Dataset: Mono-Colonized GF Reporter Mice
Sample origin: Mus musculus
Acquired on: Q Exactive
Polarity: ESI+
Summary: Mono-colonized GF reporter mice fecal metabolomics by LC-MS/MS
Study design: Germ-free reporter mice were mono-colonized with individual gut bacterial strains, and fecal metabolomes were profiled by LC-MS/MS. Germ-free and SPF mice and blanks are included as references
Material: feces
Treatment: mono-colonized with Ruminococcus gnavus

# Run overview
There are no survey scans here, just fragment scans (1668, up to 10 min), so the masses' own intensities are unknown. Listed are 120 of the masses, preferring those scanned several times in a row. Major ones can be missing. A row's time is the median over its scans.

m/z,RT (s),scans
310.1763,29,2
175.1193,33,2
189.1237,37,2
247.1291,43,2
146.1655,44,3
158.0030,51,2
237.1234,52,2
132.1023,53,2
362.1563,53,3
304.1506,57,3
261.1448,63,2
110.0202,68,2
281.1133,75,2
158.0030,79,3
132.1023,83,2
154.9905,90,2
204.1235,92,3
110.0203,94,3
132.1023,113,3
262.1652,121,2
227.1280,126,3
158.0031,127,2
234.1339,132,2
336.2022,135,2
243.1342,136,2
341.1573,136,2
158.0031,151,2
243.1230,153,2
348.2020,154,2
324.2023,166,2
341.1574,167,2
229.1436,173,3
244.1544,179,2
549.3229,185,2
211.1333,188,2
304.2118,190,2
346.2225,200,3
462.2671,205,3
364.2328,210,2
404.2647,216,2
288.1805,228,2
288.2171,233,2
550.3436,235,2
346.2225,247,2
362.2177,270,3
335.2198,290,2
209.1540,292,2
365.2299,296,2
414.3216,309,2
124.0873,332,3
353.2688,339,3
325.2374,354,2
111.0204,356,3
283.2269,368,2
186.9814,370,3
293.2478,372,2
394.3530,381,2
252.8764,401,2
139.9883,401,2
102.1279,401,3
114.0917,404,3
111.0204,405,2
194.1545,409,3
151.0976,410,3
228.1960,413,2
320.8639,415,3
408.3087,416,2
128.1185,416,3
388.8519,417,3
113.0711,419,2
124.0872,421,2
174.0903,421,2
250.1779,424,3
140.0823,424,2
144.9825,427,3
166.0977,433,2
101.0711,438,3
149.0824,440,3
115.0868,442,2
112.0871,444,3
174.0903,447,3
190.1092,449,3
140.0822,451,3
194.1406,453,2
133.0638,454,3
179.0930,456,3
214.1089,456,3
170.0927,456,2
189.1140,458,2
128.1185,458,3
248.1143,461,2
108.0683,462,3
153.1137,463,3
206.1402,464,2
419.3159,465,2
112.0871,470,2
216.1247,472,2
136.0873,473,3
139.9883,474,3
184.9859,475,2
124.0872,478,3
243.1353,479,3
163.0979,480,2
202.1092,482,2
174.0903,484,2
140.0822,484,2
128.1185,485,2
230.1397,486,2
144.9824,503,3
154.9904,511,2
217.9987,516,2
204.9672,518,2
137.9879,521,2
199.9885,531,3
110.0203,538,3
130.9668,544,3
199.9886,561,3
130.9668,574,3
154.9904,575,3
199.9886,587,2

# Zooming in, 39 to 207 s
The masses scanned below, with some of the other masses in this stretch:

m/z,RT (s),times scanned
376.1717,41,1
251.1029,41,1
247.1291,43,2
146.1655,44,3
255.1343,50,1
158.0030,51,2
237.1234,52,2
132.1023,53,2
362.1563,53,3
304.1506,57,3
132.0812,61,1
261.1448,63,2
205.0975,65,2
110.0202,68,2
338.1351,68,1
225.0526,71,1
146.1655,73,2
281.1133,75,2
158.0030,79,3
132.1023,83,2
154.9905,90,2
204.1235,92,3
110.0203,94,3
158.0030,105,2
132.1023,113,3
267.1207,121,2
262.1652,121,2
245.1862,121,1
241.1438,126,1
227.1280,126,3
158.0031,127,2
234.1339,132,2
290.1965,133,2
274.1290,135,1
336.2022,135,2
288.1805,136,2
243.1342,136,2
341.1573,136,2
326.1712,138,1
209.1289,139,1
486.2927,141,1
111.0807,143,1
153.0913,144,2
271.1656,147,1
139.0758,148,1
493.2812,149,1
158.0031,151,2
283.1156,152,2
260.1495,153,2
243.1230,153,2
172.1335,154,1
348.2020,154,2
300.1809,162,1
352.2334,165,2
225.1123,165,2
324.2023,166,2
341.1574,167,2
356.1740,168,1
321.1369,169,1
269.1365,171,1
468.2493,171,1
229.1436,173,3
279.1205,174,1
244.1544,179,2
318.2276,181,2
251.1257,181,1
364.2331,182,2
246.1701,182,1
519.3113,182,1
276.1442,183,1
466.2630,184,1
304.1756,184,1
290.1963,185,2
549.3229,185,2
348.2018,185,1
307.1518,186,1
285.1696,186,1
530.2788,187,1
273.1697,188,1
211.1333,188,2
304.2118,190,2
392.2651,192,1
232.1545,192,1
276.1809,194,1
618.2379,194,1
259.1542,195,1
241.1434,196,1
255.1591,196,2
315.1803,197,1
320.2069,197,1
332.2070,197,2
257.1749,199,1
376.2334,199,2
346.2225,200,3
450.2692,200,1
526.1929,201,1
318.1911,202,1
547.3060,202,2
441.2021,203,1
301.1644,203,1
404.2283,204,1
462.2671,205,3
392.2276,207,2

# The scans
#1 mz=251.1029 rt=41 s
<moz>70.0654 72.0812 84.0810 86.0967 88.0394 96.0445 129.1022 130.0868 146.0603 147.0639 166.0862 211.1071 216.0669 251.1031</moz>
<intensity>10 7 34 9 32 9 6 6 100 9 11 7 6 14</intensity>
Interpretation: Best ion formula, uncertain: C12H15N2O4+. Estimated probability 0.84.
Peak assignments: 70.0654 C4H8N+; 72.0812 C4H10N+; 84.0810 C5H10N+; 88.0394 C3H6NO2+; 96.0445 C5H6NO+; 130.0868 C6H12NO2+; 146.0603 C9H8NO+; 166.0862 C9H12NO2+ loss of C3H3NO2; 216.0669 C12H10NO3+ loss of H2O + NH3; 251.1031 C12H15N2O4+ precursor

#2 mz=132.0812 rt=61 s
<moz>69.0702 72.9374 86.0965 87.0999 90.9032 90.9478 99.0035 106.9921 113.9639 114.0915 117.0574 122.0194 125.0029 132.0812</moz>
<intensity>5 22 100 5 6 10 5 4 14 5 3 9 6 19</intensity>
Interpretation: Best ion formula, uncertain: C9H10N+. Some main peaks are unassigned, so the spectrum may be mixed.

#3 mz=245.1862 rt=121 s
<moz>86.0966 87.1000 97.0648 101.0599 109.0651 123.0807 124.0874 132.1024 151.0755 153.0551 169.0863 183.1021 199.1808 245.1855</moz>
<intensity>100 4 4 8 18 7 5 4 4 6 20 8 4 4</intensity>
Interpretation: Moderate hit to Leucylleucine, CC(C)CC(N)C(=O)NC(CC(C)C)C(=O)O; C12H24N2O3 as [M+H]+. The formula is firmer than the structure. The isomer H-Leu-Ile-OH (CCC(C)C(NC(=O)C(N)CC(C)C)C(=O)O) fits about as well. Compound class: Organic acids and derivatives / Carboxylic acids and derivatives.
Peak assignments: 86.0966 C5H12N+; 132.1024 C6H14NO2+; 199.1808 C11H23N2O+ loss of CH2O2; 245.1855 C12H25N2O3+ precursor

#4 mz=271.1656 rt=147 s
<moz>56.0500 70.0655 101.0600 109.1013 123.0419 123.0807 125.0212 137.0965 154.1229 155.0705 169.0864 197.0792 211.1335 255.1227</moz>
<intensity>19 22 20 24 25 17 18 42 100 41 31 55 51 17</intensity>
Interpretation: The ion is C13H23N2O4+. Another ion of the same compound would help confirm this. Estimated probability 0.95.
Peak assignments: 56.0500 C3H6N+; 70.0655 C4H8N+; 101.0600 C5H9O2+; 109.1013 C8H13+; 123.0807 C8H11O+; 137.0965 C9H13O+; 154.1229 C9H16NO+; 155.0705 C8H11O3+; 169.0864 C9H13O3+; 211.1335 C12H19O3+ loss of CH4N2O

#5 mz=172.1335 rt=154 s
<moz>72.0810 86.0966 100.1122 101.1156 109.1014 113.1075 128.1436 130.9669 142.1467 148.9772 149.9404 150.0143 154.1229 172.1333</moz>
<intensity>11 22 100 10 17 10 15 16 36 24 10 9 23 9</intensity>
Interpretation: Ion C9H18NO2+, likely [M+H]+ of C9H17NO2; structure open. Estimated probability 0.81.
Peak assignments: 72.0810 C4H10N+; 86.0966 C5H12N+ loss of C4H6O2; 100.1122 C6H14N+ loss of C3H4O2; 109.1014 C8H13+ loss of CH5NO2; 128.1436 C8H18N+ loss of CO2; 154.1229 C9H16NO+ loss of H2O; 172.1333 C9H18NO2+ precursor

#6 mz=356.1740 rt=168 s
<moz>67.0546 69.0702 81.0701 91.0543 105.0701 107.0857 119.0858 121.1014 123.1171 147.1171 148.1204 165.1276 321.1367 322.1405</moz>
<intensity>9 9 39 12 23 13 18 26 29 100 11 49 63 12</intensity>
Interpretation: Neutral losses: H2O + NH3 to 321.1367. Fragments with one fitting formula: 165.1276 C11H17O+, 147.1171 C11H15+, 123.1171 C9H15+, 121.1014 C9H13+, 119.0858 C9H11+, 107.0857 C8H11+, 105.0701 C8H9+, 91.0543 C7H7+, 81.0701 C6H9+, 69.0702 C5H9+, 67.0546 C5H7+. Tentative formulas, best first: C14H30NO7S+ 0.36. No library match.

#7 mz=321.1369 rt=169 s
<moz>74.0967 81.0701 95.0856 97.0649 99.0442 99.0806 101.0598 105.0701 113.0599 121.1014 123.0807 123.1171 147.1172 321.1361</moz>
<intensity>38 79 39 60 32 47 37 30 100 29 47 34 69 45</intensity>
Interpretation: Fragments with one fitting formula: 147.1172 C11H15+, 123.1171 C9H15+, 123.0807 C8H11O+, 121.1014 C9H13+, 113.0599 C6H9O2+, 105.0701 C8H9+, 101.0598 C5H9O2+, 99.0806 C6H11O+, 99.0442 C5H7O2+, 97.0649 C6H9O+, 95.0856 C7H11+, 81.0701 C6H9+, 74.0967 C4H12N+. Formula: undetermined. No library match.

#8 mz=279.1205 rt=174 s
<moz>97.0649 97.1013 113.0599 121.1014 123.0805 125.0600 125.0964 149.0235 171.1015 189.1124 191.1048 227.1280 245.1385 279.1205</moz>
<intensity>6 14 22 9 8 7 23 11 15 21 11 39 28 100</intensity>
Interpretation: The ion is C13H20NaO5+. Another ion of the same compound would help confirm this. Estimated probability 0.97.
Peak assignments: 97.0649 C6H9O+; 97.1013 C7H13+; 113.0599 C6H9O2+; 121.1014 C9H13+; 123.0805 C8H11O+; 125.0600 C7H9O2+; 125.0964 C8H13O+; 149.0235 C8H5O3+; 171.1015 C9H15O3+; 189.1124 C9H17O4+ loss of C4H3NaO; 191.1048 C10H16NaO2+ loss of C3H4O3; 227.1280 C12H19O4+ loss of CHNaO; 279.1205 C13H20NaO5+ precursor

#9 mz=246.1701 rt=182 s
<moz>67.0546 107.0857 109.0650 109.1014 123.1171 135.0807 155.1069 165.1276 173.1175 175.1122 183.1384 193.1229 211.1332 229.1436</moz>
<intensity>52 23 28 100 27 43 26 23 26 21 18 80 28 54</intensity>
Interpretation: The ion is C12H24NO4+. Estimated probability 1.00.
Peak assignments: 67.0546 C5H7+; 107.0857 C8H11+; 109.0650 C7H9O+; 109.1014 C8H13+; 123.1171 C9H15+; 135.0807 C9H11O+; 155.1069 C9H15O2+ loss of C3H9NO2; 165.1276 C11H17O+; 173.1175 C9H17O3+ loss of C3H7NO; 175.1122 C12H15O+; 183.1384 C11H19O2+ loss of CH5NO2; 193.1229 C12H17O2+ loss of 2 H2O + NH3; 211.1332 C12H19O3+ loss of H2O + NH3; 229.1436 C12H21O4+ loss of NH3

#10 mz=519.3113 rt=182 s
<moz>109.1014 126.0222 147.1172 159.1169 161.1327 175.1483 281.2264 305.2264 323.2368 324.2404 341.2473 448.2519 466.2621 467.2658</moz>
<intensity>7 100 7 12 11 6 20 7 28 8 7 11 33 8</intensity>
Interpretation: Ion C25H47N2O7S+, likely [M+NH4]+ of C25H43NO7S; structure open. Estimated probability 0.75. Class: Steroids and steroid derivatives.
Peak assignments: 109.1014 C8H13+; 126.0222 C2H8NO3S+; 147.1172 C11H15+; 159.1169 C12H15+; 161.1327 C12H17+; 175.1483 C13H19+; 281.2264 C21H29+; 341.2473 C23H33O2+; 448.2519 C25H38NO4S+; 466.2621 C25H40NO5S+ loss of 2 H2O + NH3
Structure candidates for C25H43NO7S [M+NH4]+, most likely first: CC(CC(=O)NCCS(=O)(=O)O)C1CCC2C3C(O)C(O)C4CC(O)CCC4(C)C3CCC12C (in silico) 0.10; CC(CC(=O)NCCS(=O)(=O)O)C1CCC2C3C(O)CC4CC(O)CCC4(C)C3CC(O)C12C 0.08; not listed 0.82

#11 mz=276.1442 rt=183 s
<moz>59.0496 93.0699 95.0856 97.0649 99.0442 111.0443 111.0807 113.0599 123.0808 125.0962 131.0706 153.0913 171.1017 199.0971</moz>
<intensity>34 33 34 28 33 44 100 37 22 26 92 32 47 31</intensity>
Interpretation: The ion is C12H22NO6+. Estimated probability 1.00.
Peak assignments: 59.0496 C3H7O+; 93.0699 C7H9+; 95.0856 C7H11+; 97.0649 C6H9O+; 99.0442 C5H7O2+; 111.0443 C6H7O2+; 111.0807 C7H11O+; 113.0599 C6H9O2+; 123.0808 C8H11O+; 125.0962 C8H13O+; 131.0706 C6H11O3+; 153.0913 C9H13O2+; 171.1017 C9H15O3+; 199.0971 C10H15O4+ loss of C2H7NO2

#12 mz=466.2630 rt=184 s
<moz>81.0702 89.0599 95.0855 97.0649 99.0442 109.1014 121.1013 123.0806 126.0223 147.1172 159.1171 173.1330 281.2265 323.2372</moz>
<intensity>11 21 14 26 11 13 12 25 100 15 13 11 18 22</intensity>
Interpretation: Comes out with scan 10, and the two masses fit one molecule, C25H43NO7S, as [M+NH4]+ there and [M+H-2H2O]+ here. The ion is then C25H40NO5S+.
Peak assignments: 81.0702 C6H9+; 95.0855 C7H11+; 97.0649 C6H9O+; 99.0442 C5H7O2+; 109.1014 C8H13+; 121.1013 C9H13+; 123.0806 C8H11O+; 126.0223 C2H8NO3S+; 147.1172 C11H15+; 159.1171 C12H15+; 173.1330 C13H17+; 281.2265 C21H29+; 323.2372 C23H31O+

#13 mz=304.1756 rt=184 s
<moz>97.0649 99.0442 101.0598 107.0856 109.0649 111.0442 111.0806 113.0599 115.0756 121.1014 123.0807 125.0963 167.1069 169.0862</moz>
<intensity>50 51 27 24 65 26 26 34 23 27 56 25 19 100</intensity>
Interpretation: The ion is C14H26NO6+. Estimated probability 1.00.
Peak assignments: 97.0649 C6H9O+; 99.0442 C5H7O2+; 101.0598 C5H9O2+; 107.0856 C8H11+; 109.0649 C7H9O+; 111.0442 C6H7O2+; 111.0806 C7H11O+; 113.0599 C6H9O2+; 115.0756 C6H11O2+; 121.1014 C9H13+; 123.0807 C8H11O+; 125.0963 C8H13O+; 167.1069 C10H15O2+; 169.0862 C9H13O3+

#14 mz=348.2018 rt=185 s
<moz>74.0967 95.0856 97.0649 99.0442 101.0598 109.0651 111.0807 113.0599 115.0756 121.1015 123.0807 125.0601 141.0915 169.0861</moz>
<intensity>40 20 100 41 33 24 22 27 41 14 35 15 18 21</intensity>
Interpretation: The ion is C16H30NO7+. Estimated probability 0.93.
Peak assignments: 95.0856 C7H11+; 97.0649 C6H9O+; 99.0442 C5H7O2+; 101.0598 C5H9O2+; 109.0651 C7H9O+; 111.0807 C7H11O+; 113.0599 C6H9O2+; 115.0756 C6H11O2+; 121.1015 C9H13+; 123.0807 C8H11O+; 125.0601 C7H9O2+; 141.0915 C8H13O2+; 169.0861 C9H13O3+

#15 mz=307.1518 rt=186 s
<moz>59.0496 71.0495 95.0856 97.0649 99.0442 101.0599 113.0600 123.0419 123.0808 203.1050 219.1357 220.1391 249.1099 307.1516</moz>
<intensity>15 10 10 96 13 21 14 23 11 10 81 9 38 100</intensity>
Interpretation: Best ion formula, uncertain: C15H24NaO5+. Estimated probability 0.71.
Peak assignments: 59.0496 C3H7O+; 71.0495 C4H7O+; 95.0856 C7H11+; 97.0649 C6H9O+; 99.0442 C5H7O2+; 101.0599 C5H9O2+; 113.0600 C6H9O2+; 123.0419 C5H8NaO2+; 123.0808 C8H11O+; 203.1050 C11H16NaO2+; 219.1357 C12H20NaO2+ loss of C3H4O3; 249.1099 C12H18NaO4+ loss of C3H6O; 307.1516 C15H24NaO5+ precursor

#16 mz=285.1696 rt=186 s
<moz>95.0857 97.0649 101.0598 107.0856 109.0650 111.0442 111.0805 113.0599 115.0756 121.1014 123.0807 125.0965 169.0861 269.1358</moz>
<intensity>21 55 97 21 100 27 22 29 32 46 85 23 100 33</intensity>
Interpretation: Ion C15H25O5+, likely [M+H]+ of C15H24O5; structure open. Estimated probability 0.80.
Peak assignments: 95.0857 C7H11+; 97.0649 C6H9O+; 101.0598 C5H9O2+; 107.0856 C8H11+; 109.0650 C7H9O+; 111.0442 C6H7O2+; 111.0805 C7H11O+; 113.0599 C6H9O2+; 115.0756 C6H11O2+; 121.1014 C9H13+; 123.0807 C8H11O+; 125.0965 C8H13O+; 169.0861 C9H13O3+

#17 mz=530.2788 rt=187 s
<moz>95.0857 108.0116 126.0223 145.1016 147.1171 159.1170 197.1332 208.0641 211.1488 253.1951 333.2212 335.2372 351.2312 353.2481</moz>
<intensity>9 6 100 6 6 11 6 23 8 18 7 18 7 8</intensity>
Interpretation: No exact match. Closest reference: taurohyocholic acid, CC(CCC(=O)NCCS(=O)(=O)O)C1CCC2C3C(O)C(O)C4CC(O)CCC4(C)C3CCC12C ([M+H]+ 516.2990), shifted by +13.9793 (+O -H2). Likely C26H43NO8S, observed as [M+H]+. Treat the relationship as a lead only.
Peak assignments: 95.0857 C7H11+; 108.0116 C2H6NO2S+; 126.0223 C2H8NO3S+; 145.1016 C11H13+; 147.1171 C11H15+; 159.1170 C12H15+; 197.1332 C15H17+; 208.0641 C7H14NO4S+; 211.1488 C16H19+; 333.2212 C24H29O+; 351.2312 C24H31O2+

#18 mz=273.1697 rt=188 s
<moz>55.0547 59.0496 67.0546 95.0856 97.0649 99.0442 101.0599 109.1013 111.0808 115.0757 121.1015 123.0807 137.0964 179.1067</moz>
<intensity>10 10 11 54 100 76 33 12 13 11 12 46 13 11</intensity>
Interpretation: The ion is C14H25O5+. Estimated probability 0.95.
Peak assignments: 55.0547 C4H7+; 59.0496 C3H7O+; 67.0546 C5H7+; 95.0856 C7H11+; 97.0649 C6H9O+; 99.0442 C5H7O2+; 101.0599 C5H9O2+; 109.1013 C8H13+; 111.0808 C7H11O+; 115.0757 C6H11O2+; 121.1015 C9H13+; 123.0807 C8H11O+; 137.0964 C9H13O+; 179.1067 C11H15O2+

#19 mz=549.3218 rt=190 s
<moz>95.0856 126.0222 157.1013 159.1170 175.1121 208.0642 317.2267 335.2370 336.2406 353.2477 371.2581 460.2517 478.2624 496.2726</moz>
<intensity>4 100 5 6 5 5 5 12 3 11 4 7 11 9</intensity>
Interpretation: Level 3: related to the [M+NH4]+ ion of taurohyocholic acid, CC(CCC(=O)NCCS(=O)(=O)O)C1CCC2C3C(O)C(O)C4CC(O)CCC4(C)C3CCC12C, with +O (+15.9949 Da). Ion C26H49N2O8S+, neutral C26H45NO8S. Probably an extra oxygen (hydroxylated or oxidized form); the site is not known. The formula is firmer than the structure.
Peak assignments: 95.0856 C7H11+; 126.0222 C2H8NO3S+; 157.1013 C12H13+; 159.1170 C12H15+; 175.1121 C12H15O+; 208.0642 C7H14NO4S+; 371.2581 C24H35O3+

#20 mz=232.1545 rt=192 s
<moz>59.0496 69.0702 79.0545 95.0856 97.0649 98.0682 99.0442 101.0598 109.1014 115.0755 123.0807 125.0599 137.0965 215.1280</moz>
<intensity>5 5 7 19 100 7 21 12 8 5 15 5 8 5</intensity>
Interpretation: The ion is C11H22NO4+. Estimated probability 1.00.
Peak assignments: 59.0496 C3H7O+; 69.0702 C5H9+; 79.0545 C6H7+; 95.0856 C7H11+; 97.0649 C6H9O+; 99.0442 C5H7O2+; 101.0598 C5H9O2+; 109.1014 C8H13+; 115.0755 C6H11O2+; 123.0807 C8H11O+; 125.0599 C7H9O2+; 137.0965 C9H13O+; 215.1280 C11H19O4+ loss of NH3

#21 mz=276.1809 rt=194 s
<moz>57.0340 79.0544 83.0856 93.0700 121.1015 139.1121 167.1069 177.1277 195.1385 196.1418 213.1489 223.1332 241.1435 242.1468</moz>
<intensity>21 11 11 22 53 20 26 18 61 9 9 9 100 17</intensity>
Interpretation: The ion is C13H26NO5+. Estimated probability 1.00.
Peak assignments: 57.0340 C3H5O+; 79.0544 C6H7+; 83.0856 C6H11+; 93.0700 C7H9+; 121.1015 C9H13+; 139.1121 C9H15O+; 167.1069 C10H15O2+; 177.1277 C12H17O+; 195.1385 C12H19O2+; 213.1489 C12H21O3+ loss of CH5NO2; 223.1332 C13H19O3+ loss of 2 H2O + NH3; 241.1435 C13H21O4+ loss of H2O + NH3

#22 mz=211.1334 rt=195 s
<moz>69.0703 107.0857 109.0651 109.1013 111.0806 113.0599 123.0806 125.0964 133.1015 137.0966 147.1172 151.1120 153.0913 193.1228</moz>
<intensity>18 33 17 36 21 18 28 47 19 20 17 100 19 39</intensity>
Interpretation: Ion C12H19O3+, likely [M+H]+ of C12H18O3; structure open. Estimated probability 0.73.
Peak assignments: 69.0703 C5H9+; 107.0857 C8H11+; 109.0651 C7H9O+; 109.1013 C8H13+; 111.0806 C7H11O+; 113.0599 C6H9O2+ loss of C6H10O; 123.0806 C8H11O+ loss of C4H8O2; 125.0964 C8H13O+ loss of C4H6O2; 133.1015 C10H13+ loss of C2H6O3; 137.0966 C9H13O+ loss of C3H6O2; 147.1172 C11H15+ loss of CH2O2 + H2O; 151.1120 C10H15O+ loss of C2H4O2; 153.0913 C9H13O2+ loss of C3H6O; 193.1228 C12H17O2+ loss of H2O

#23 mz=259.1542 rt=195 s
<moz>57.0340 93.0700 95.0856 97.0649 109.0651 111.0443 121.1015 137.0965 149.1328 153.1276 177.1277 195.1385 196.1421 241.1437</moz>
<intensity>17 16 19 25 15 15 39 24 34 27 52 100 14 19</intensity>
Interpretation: Ion C13H23O5+, likely [M+H]+ of C13H22O5; structure open. Estimated probability 0.92.
Peak assignments: 57.0340 C3H5O+; 93.0700 C7H9+; 95.0856 C7H11+; 97.0649 C6H9O+; 109.0651 C7H9O+; 111.0443 C6H7O2+; 121.1015 C9H13+; 137.0965 C9H13O+; 149.1328 C11H17+; 153.1276 C10H17O+; 177.1277 C12H17O+; 195.1385 C12H19O2+ loss of CH2O2 + H2O; 241.1437 C13H21O4+ loss of H2O

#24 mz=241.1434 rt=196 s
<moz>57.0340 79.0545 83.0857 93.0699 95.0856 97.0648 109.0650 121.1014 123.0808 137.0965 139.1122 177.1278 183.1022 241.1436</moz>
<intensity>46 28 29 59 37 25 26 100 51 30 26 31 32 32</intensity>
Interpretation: Elutes with scan 23, and the two masses fit one molecule, C13H22O5, as [M+H]+ there and [M+H-H2O]+ here. The ion is then C13H21O4+.
Peak assignments: 57.0340 C3H5O+; 79.0545 C6H7+; 83.0857 C6H11+; 93.0699 C7H9+; 95.0856 C7H11+; 97.0648 C6H9O+; 109.0650 C7H9O+; 121.1014 C9H13+; 123.0808 C8H11O+; 137.0965 C9H13O+; 139.1122 C9H15O+; 177.1278 C12H17O+ loss of CH2O2 + H2O; 183.1022 C10H15O3+ loss of C3H6O; 241.1436 C13H21O4+ precursor

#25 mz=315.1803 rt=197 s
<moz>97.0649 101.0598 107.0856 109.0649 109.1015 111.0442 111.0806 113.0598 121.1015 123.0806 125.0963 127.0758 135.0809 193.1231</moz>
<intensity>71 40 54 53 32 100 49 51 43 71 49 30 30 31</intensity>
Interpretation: Best ion formula, uncertain: C16H27O6+. Estimated probability 0.65.
Peak assignments: 97.0649 C6H9O+; 101.0598 C5H9O2+; 107.0856 C8H11+; 109.0649 C7H9O+; 109.1015 C8H13+; 111.0442 C6H7O2+; 111.0806 C7H11O+; 113.0598 C6H9O2+; 121.1015 C9H13+; 123.0806 C8H11O+; 125.0963 C8H13O+; 127.0758 C7H11O2+; 135.0809 C9H11O+; 193.1231 C12H17O2+

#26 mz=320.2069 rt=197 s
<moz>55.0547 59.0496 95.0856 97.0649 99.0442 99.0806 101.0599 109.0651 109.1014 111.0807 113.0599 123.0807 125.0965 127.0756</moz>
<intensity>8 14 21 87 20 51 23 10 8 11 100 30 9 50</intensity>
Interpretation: The ion is C15H30NO6+. Estimated probability 0.99.
Peak assignments: 55.0547 C4H7+; 59.0496 C3H7O+; 95.0856 C7H11+; 97.0649 C6H9O+; 99.0442 C5H7O2+; 99.0806 C6H11O+; 101.0599 C5H9O2+; 109.0651 C7H9O+; 109.1014 C8H13+; 111.0807 C7H11O+; 113.0599 C6H9O2+; 123.0807 C8H11O+; 125.0965 C8H13O+; 127.0756 C7H11O2+

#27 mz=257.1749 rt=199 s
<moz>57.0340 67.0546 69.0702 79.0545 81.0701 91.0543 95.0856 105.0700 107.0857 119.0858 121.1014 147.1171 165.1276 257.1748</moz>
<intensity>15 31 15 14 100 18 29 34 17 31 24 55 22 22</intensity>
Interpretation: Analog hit: FA 12:2;O2 | [M+H]+ | delta +28.0313 | +C2H4. Ion C14H25O4+, neutral C14H24O4. Most simply C2H4 more (chain two carbons longer, or two methyls), position undetermined. The link is tentative.
Peak assignments: 57.0340 C3H5O+; 67.0546 C5H7+; 69.0702 C5H9+; 79.0545 C6H7+; 81.0701 C6H9+; 91.0543 C7H7+; 95.0856 C7H11+; 105.0700 C8H9+; 107.0857 C8H11+; 119.0858 C9H11+; 121.1014 C9H13+; 147.1171 C11H15+; 165.1276 C11H17O+ loss of C3H8O3; 257.1748 C14H25O4+ precursor

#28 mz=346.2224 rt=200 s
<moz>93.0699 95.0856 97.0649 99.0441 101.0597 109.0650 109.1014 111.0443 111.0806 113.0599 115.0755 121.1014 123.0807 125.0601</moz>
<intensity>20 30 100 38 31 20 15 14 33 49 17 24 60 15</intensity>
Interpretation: The ion is C17H32NO6+. Estimated probability 0.96.
Peak assignments: 93.0699 C7H9+; 95.0856 C7H11+; 97.0649 C6H9O+; 99.0441 C5H7O2+; 101.0597 C5H9O2+; 109.0650 C7H9O+; 109.1014 C8H13+; 111.0443 C6H7O2+; 111.0806 C7H11O+; 113.0599 C6H9O2+; 115.0755 C6H11O2+; 121.1014 C9H13+; 123.0807 C8H11O+; 125.0601 C7H9O2+

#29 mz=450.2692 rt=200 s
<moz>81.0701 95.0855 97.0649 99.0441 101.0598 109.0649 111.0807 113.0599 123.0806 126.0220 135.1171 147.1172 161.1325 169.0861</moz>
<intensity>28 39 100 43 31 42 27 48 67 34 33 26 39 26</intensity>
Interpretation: Ion C21H40NO9+, likely [M+NH4]+ of C21H36O9; structure open. Estimated probability 0.92.
Peak assignments: 81.0701 C6H9+; 95.0855 C7H11+; 97.0649 C6H9O+; 99.0441 C5H7O2+; 101.0598 C5H9O2+; 109.0649 C7H9O+; 111.0807 C7H11O+; 113.0599 C6H9O2+; 123.0806 C8H11O+; 135.1171 C10H15+; 147.1172 C11H15+; 161.1325 C12H17+; 169.0861 C9H13O3+

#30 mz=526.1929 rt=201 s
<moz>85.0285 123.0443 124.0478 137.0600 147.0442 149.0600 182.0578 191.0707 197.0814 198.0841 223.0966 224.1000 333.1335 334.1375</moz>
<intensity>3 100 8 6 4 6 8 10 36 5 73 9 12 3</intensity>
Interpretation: Ion C24H32NO12+, likely [M+NH4]+ of C24H28O12; structure open. Estimated probability 0.95. Class: Isoflavonoids.
Peak assignments: 123.0443 C7H7O2+; 137.0600 C8H9O2+; 149.0600 C9H9O2+; 191.0707 C11H11O3+; 197.0814 C10H13O4+; 223.0966 C12H15O4+; 333.1335 C18H21O6+

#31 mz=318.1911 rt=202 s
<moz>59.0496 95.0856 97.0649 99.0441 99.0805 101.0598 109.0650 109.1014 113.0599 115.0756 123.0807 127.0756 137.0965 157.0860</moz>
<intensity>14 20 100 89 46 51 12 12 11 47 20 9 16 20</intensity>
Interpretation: The ion is C15H28NO6+. Estimated probability 0.98.
Peak assignments: 59.0496 C3H7O+; 95.0856 C7H11+; 97.0649 C6H9O+; 99.0441 C5H7O2+; 99.0805 C6H11O+; 101.0598 C5H9O2+; 109.0650 C7H9O+; 109.1014 C8H13+; 113.0599 C6H9O2+; 115.0756 C6H11O2+; 123.0807 C8H11O+; 127.0756 C7H11O2+; 137.0965 C9H13O+; 157.0860 C8H13O3+

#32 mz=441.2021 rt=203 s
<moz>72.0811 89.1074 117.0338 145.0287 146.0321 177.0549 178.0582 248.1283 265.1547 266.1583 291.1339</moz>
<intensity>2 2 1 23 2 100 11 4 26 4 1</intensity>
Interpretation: Diferuloyl putrescine, C24H28N2O6, [M+H]+, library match (level 2). SMILES COc1cc(C=CC(=O)NCCCCNC(=O)C=Cc2ccc(O)c(OC)c2)ccc1O. Compound class: Benzenoids > Phenols.
Peak assignments: 117.0338 C8H5O+; 145.0287 C9H5O2+; 177.0549 C10H9O3+ feruloyl acylium; 248.1283 C14H18NO3+; 265.1547 C14H21N2O3+; 291.1339 C15H19N2O4+

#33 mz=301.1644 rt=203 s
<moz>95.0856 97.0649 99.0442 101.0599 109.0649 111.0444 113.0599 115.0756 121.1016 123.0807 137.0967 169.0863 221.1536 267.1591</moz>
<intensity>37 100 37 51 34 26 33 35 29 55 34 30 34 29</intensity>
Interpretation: The ion is C15H25O6+. Estimated probability 0.92.
Peak assignments: 95.0856 C7H11+; 97.0649 C6H9O+; 99.0442 C5H7O2+; 101.0599 C5H9O2+; 109.0649 C7H9O+; 111.0444 C6H7O2+; 113.0599 C6H9O2+; 115.0756 C6H11O2+; 121.1016 C9H13+; 123.0807 C8H11O+; 137.0967 C9H13O+; 169.0863 C9H13O3+; 221.1536 C14H21O2+ loss of CH4O4

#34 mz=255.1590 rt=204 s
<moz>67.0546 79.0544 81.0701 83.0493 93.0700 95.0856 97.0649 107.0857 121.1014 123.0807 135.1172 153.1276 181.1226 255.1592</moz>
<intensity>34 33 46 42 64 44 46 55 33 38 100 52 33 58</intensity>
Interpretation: The ion is C14H23O4+. Estimated probability 0.99.
Peak assignments: 67.0546 C5H7+; 79.0544 C6H7+; 81.0701 C6H9+; 83.0493 C5H7O+; 93.0700 C7H9+; 95.0856 C7H11+; 97.0649 C6H9O+; 107.0857 C8H11+; 121.1014 C9H13+; 123.0807 C8H11O+; 135.1172 C10H15+; 153.1276 C10H17O+; 181.1226 C11H17O2+ loss of C3H6O2; 255.1592 C14H23O4+ precursor

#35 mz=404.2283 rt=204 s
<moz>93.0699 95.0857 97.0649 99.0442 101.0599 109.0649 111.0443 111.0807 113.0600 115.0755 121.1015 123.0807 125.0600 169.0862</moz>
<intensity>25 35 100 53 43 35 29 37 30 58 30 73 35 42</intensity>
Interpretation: The ion is C19H34NO8+. Estimated probability 0.92.
Peak assignments: 93.0699 C7H9+; 95.0857 C7H11+; 97.0649 C6H9O+; 99.0442 C5H7O2+; 101.0599 C5H9O2+; 109.0649 C7H9O+; 111.0443 C6H7O2+; 111.0807 C7H11O+; 113.0600 C6H9O2+; 115.0755 C6H11O2+; 121.1015 C9H13+; 123.0807 C8H11O+; 125.0600 C7H9O2+; 169.0862 C9H13O3+

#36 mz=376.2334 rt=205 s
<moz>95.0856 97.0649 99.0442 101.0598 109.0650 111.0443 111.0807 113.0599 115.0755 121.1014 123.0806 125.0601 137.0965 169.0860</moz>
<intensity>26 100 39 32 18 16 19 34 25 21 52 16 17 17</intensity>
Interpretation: The ion is C18H34NO7+. Estimated probability 0.98.
Peak assignments: 95.0856 C7H11+; 97.0649 C6H9O+; 99.0442 C5H7O2+; 101.0598 C5H9O2+; 109.0650 C7H9O+; 111.0443 C6H7O2+; 111.0807 C7H11O+; 113.0599 C6H9O2+; 115.0755 C6H11O2+; 121.1014 C9H13+; 123.0806 C8H11O+; 125.0601 C7H9O2+; 137.0965 C9H13O+; 169.0860 C9H13O3+

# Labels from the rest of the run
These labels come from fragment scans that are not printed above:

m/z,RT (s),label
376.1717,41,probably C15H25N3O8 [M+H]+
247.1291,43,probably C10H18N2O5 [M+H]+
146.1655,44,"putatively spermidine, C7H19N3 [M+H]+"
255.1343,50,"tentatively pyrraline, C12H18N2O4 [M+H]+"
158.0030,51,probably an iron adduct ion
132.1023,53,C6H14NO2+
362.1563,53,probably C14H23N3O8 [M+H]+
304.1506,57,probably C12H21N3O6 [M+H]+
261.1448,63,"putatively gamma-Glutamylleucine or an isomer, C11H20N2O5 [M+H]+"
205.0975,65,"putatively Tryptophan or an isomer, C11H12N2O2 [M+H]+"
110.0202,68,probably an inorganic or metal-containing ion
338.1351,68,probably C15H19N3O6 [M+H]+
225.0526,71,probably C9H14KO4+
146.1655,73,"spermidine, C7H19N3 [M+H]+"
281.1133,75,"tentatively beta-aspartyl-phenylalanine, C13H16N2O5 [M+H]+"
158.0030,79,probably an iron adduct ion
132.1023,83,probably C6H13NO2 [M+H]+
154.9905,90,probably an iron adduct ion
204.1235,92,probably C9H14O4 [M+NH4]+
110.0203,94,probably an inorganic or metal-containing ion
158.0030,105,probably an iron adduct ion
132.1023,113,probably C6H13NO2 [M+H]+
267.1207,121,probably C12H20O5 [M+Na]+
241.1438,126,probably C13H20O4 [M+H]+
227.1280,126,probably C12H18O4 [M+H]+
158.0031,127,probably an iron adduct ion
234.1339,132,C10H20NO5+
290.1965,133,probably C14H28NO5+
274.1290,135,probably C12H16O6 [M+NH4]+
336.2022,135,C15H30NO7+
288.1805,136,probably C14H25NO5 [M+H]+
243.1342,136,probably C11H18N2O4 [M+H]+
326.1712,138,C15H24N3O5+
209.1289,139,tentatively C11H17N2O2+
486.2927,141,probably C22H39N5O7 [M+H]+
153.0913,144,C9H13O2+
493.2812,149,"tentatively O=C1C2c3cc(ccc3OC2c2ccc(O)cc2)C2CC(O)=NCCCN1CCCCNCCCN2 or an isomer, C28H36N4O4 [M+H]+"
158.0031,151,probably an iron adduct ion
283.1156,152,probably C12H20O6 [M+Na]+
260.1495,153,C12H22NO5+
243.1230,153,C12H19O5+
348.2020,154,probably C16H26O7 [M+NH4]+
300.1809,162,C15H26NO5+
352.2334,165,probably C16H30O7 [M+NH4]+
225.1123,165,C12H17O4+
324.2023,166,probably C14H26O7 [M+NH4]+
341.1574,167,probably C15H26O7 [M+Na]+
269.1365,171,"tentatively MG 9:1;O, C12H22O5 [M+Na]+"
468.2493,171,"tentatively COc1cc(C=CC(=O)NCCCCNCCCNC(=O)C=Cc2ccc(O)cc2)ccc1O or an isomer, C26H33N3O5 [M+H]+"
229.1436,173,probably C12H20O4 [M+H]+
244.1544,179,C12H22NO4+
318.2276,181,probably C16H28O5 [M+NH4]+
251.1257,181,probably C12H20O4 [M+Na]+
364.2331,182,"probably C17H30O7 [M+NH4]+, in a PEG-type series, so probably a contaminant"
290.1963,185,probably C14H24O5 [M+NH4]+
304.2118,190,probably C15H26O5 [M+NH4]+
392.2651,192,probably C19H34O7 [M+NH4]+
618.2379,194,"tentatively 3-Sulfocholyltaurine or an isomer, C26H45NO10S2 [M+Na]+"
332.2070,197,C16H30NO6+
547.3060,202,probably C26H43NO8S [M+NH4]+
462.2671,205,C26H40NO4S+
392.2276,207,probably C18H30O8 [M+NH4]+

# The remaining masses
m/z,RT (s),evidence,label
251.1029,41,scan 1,tentatively C12H15N2O4+
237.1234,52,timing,probably [M+H-H2O]+ of the molecule that gives 255.1343 (tentatively pyrraline)
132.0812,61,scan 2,tentatively C9H10N+ (the spectrum may be mixed)
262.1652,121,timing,probably [M+NH4]+ of the molecule that gives 267.1207 (C12H20O5)
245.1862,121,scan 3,"tentatively Leucylleucine or an isomer, C12H24N2O3 [M+H]+"
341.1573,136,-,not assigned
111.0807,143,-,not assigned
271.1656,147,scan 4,probably C13H23N2O4+
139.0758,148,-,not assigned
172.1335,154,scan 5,probably C9H17NO2 [M+H]+
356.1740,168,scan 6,not assigned
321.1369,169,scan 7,not assigned
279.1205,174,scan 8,probably C13H20NaO5+
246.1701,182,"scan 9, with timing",probably [M+NH4]+ of the molecule that gives 251.1257 (C12H20O4)
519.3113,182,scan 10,probably C25H43NO7S [M+NH4]+
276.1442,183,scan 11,C12H22NO6+
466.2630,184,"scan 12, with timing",probably [M+H-2H2O]+ of the molecule that gives 519.3113 (C25H43NO7S)
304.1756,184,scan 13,C14H26NO6+
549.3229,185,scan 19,probably C26H45NO8S [M+NH4]+
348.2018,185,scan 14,C16H30NO7+
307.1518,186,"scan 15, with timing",probably [M+Na]+ of the molecule that gives 285.1696 (C15H24O5)
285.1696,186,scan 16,probably C15H24O5 [M+H]+
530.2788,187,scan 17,probably C26H43NO8S [M+H]+
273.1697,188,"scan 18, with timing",probably [M+H]+ of the molecule that gives 290.1963 (C14H24O5)
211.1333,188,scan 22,probably C12H18O3 [M+H]+
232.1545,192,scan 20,"C11H22NO4+, in a PEG-type series, so probably a contaminant"
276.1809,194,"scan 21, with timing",probably [M+NH4]+ of the molecule that gives 259.1542 (C13H22O5)
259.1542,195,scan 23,probably C13H22O5 [M+H]+
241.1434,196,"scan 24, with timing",probably [M+H-H2O]+ of the molecule that gives 259.1542 (C13H22O5)
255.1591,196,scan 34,C14H23O4+
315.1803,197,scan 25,tentatively C16H27O6+
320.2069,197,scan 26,"C15H30NO6+, in a PEG-type series, so probably a contaminant"
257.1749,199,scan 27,probably C14H24O4 [M+H]+
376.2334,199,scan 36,C18H34NO7+
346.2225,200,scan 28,C17H32NO6+
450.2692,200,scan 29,probably C21H36O9 [M+NH4]+
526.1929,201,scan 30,probably C24H28O12 [M+NH4]+
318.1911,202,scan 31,C15H28NO6+
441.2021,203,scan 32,"putatively Diferuloyl putrescine, C24H28N2O6 [M+H]+"
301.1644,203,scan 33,C15H25O6+
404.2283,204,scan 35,C19H34NO8+

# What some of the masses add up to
- At 50 s, 2 masses probably come from one molecule, tentatively pyrraline (C12H18N2O4): 255.1343 [M+H]+ and 237.1234 [M+H-H2O]+.
- At 121 s, 2 masses probably come from one molecule, C12H20O5: 267.1207 [M+Na]+ and 262.1652 [M+NH4]+.
- At 181 s, 2 masses probably come from one molecule, C12H20O4: 251.1257 [M+Na]+ and 246.1701 [M+NH4]+.
- At 182 s, 2 masses probably come from one molecule, C25H43NO7S: 519.3113 [M+NH4]+ and 466.2630 [M+H-2H2O]+.
- At 185 s, 2 masses probably come from one molecule, C14H24O5: 290.1963 [M+NH4]+ and 273.1697 [M+H]+.
- At 186 s, 2 masses probably come from one molecule, C15H24O5: 285.1696 [M+H]+ and 307.1518 [M+Na]+.
- At 195 s, 3 masses probably come from one molecule, C13H22O5: 259.1542 [M+H]+, 276.1809 [M+NH4]+ and 241.1434 [M+H-H2O]+.